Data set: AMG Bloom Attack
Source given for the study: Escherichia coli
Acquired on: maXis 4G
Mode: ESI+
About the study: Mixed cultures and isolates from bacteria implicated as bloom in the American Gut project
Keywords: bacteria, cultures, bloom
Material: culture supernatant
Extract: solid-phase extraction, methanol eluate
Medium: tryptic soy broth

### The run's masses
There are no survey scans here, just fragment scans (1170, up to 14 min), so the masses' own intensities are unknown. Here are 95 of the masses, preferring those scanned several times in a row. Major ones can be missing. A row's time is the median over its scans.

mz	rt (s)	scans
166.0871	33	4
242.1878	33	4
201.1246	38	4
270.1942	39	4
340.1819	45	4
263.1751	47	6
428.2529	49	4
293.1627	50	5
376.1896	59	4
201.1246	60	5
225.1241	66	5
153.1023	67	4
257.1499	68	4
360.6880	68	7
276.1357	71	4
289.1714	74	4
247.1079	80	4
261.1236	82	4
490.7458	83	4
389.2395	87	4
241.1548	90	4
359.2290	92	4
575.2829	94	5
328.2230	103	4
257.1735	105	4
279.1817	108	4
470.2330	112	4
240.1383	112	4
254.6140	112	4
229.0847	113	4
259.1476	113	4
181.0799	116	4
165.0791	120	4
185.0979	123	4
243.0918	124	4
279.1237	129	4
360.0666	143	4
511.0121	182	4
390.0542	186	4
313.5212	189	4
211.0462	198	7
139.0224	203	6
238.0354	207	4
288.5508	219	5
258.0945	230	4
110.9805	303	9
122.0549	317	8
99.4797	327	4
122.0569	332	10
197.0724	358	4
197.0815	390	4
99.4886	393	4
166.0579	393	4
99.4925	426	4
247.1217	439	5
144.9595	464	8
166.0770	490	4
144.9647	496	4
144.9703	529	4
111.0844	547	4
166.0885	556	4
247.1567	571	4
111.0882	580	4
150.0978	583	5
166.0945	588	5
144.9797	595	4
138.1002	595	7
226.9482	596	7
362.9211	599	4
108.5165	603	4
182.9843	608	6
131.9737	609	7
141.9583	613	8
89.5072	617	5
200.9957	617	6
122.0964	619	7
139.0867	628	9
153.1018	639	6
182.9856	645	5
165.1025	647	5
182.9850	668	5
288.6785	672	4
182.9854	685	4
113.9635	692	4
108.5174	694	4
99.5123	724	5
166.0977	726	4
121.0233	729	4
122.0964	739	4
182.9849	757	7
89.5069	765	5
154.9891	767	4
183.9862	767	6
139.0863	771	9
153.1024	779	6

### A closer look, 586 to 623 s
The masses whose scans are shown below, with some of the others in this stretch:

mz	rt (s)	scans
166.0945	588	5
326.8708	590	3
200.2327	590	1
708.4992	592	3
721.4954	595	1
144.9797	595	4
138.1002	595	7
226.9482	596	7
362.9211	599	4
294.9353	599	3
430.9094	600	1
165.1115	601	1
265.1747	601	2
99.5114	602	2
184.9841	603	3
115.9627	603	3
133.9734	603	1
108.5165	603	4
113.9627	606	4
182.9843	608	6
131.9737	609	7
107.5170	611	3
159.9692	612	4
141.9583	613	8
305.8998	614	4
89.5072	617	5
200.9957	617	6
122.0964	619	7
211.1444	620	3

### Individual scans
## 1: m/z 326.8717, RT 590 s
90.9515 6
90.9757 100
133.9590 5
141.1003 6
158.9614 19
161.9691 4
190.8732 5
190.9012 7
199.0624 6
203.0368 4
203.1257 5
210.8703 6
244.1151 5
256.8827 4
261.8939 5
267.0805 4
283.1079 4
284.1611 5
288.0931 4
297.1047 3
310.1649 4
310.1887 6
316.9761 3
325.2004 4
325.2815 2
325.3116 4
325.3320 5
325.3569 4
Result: Reads as inorganic or metal-containing ion. This scan alone may not settle the call.

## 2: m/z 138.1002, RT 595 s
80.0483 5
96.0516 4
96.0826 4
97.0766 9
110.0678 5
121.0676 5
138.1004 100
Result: Likely formula C5H13N3 ([M+Na]+, ion C5H13N3Na+). This scan alone may not settle the call.
Fragment ions: 80.0483: C3H7NNa+; 97.0766: C5H9N2+; 110.0678: C3H9N3Na+; 138.1004: C5H13N3Na+ precursor

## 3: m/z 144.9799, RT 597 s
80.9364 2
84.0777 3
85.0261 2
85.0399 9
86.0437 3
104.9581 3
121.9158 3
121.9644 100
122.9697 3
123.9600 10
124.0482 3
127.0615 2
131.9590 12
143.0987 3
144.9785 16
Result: Reads as inorganic or metal-containing ion.

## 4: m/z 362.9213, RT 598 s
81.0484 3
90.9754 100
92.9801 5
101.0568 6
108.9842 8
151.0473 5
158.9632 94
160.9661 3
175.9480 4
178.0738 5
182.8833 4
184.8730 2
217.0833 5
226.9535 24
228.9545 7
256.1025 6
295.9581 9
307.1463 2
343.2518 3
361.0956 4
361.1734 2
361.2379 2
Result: Reads as inorganic or metal-containing ion.

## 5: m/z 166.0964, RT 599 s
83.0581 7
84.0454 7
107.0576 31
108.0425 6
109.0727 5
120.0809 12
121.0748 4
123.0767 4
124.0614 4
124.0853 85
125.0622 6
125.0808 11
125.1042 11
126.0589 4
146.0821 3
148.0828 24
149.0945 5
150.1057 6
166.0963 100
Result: Composition C8H12N3O+; not identified further. This scan alone may not settle the call.

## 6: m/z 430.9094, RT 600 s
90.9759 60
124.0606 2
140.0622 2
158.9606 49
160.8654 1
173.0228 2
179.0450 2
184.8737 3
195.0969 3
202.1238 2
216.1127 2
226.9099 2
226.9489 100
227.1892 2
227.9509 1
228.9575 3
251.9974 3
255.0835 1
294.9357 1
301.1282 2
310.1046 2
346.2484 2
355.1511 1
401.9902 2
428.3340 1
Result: Reads as inorganic or metal-containing ion.

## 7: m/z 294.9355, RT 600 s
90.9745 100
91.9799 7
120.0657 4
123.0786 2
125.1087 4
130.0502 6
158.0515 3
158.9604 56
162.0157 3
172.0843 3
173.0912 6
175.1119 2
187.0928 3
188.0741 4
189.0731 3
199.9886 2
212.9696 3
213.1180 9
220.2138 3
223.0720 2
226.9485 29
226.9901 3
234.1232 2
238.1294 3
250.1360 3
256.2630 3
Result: Reads as salt cluster ion.

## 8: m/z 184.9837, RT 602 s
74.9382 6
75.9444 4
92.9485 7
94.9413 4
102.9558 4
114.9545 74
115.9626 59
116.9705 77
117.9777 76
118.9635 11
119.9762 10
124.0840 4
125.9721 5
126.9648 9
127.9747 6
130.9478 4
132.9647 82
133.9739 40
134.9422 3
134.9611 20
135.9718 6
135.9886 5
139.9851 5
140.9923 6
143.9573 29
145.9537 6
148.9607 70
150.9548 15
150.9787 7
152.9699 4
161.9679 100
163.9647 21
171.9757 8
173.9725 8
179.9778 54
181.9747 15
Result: Reads as inorganic or metal-containing ion.

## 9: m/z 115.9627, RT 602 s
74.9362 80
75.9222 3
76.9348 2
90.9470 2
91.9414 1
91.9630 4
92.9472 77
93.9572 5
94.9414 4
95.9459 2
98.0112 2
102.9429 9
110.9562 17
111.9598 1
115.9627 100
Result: Reads as inorganic or metal-containing ion. This scan alone may not settle the call.

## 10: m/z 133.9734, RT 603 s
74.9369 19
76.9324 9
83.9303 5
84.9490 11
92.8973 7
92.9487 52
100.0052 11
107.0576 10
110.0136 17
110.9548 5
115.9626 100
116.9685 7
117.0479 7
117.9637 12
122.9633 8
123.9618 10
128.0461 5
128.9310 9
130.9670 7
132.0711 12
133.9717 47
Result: Reads as inorganic or metal-containing ion.

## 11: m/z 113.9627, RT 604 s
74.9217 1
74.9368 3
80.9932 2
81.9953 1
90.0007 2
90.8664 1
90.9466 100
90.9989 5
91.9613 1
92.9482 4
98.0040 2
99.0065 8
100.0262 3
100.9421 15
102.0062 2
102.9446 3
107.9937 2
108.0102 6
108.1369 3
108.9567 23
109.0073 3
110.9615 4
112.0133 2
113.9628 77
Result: Reads as inorganic or metal-containing ion.

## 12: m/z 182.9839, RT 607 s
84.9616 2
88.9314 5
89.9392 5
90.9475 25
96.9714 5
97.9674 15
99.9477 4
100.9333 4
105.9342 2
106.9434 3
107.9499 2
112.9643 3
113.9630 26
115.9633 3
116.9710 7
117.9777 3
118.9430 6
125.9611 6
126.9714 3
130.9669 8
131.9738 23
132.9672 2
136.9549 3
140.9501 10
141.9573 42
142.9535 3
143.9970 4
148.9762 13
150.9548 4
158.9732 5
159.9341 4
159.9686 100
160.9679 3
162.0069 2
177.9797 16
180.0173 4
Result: Reads as inorganic or metal-containing ion.

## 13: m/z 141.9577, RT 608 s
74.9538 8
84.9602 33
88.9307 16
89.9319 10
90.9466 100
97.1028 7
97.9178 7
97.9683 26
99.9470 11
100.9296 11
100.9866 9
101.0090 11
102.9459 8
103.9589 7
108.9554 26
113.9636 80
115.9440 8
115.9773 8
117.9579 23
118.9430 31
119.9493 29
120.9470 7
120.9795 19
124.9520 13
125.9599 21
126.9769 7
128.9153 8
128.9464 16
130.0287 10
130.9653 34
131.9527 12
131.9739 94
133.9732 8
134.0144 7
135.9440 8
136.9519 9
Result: Reads as inorganic or metal-containing ion.

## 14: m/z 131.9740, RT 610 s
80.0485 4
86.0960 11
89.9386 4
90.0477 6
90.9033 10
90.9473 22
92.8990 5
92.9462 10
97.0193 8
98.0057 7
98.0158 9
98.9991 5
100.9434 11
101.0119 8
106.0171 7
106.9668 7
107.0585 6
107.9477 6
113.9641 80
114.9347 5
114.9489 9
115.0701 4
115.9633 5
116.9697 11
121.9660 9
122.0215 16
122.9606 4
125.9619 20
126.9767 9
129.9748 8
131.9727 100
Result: Probably not a sample metabolite as such: iron adduct ion, FeC2H6NO2+. This scan alone may not settle the call.

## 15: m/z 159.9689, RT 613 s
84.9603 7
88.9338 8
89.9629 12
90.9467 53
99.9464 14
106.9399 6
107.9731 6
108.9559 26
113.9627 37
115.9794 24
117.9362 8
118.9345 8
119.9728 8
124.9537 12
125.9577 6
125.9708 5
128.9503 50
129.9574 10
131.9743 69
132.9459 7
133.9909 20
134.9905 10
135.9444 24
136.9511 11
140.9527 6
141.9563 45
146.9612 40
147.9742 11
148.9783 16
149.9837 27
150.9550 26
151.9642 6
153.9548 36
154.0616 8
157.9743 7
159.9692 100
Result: Reads as inorganic or metal-containing ion.

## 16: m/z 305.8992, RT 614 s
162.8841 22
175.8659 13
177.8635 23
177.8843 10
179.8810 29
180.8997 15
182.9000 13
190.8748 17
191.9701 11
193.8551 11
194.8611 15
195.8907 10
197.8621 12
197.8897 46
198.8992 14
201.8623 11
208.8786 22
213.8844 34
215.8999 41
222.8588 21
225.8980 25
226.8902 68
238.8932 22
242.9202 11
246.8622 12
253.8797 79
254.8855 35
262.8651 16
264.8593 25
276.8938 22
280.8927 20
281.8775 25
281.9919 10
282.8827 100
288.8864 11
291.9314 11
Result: Reads as inorganic or metal-containing ion. This scan alone may not settle the call.

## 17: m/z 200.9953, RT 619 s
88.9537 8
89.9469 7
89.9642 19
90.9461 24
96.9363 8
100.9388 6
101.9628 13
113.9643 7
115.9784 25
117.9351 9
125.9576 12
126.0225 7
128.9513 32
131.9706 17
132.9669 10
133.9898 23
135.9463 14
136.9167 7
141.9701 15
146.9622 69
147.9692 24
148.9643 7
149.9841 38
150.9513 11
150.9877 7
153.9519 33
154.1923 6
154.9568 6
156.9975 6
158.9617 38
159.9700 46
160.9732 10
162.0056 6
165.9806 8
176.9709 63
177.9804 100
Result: Reads as inorganic or metal-containing ion.

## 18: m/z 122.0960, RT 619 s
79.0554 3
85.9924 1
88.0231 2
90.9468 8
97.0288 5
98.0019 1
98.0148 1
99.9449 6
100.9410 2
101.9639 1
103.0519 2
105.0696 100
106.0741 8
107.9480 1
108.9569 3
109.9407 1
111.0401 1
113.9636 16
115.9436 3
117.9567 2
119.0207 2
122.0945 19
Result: Composition C8H12N+; not identified further. Class: Benzene and substituted derivatives. This scan alone may not settle the call.
Fragment ions: 105.0696: C8H9+; 122.0945: C8H12N+ precursor

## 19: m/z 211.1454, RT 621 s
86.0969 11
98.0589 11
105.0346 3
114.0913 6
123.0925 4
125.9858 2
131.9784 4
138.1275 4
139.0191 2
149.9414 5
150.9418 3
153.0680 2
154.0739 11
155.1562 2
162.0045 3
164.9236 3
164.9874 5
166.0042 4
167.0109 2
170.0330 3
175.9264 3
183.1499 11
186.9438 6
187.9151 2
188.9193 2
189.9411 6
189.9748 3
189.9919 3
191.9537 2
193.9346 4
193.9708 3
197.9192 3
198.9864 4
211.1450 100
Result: Tentatively Cyclo(proline-leucine), CC(C)CC1NC(=O)C2CCCN2C1=O or a related isomer (C11H18N2O2, [M+H]+).

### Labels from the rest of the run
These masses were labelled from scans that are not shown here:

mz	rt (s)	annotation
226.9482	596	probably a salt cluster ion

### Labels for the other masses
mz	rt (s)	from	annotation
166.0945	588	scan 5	probably C8H12N3O+
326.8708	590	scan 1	probably an inorganic or metal-containing ion
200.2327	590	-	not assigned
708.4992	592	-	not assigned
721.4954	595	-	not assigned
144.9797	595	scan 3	probably an inorganic or metal-containing ion
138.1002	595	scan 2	probably C5H13N3 [M+Na]+
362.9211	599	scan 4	probably an inorganic or metal-containing ion
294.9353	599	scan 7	probably a salt cluster ion
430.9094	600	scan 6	probably an inorganic or metal-containing ion
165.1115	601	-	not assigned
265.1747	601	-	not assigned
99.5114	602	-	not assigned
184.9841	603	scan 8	probably an inorganic or metal-containing ion
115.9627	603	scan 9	probably an inorganic or metal-containing ion
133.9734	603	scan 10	probably an inorganic or metal-containing ion
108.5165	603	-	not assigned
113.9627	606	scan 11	probably an inorganic or metal-containing ion
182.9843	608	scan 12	probably an inorganic or metal-containing ion
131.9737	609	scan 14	probably an iron adduct ion
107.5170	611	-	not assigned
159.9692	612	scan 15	probably an inorganic or metal-containing ion
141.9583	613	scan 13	probably an inorganic or metal-containing ion
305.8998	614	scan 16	probably an inorganic or metal-containing ion
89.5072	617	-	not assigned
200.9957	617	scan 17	probably an inorganic or metal-containing ion
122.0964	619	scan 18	probably C8H12N+
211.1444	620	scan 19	tentatively Cyclo(proline-leucine) or an isomer, C11H18N2O2 [M+H]+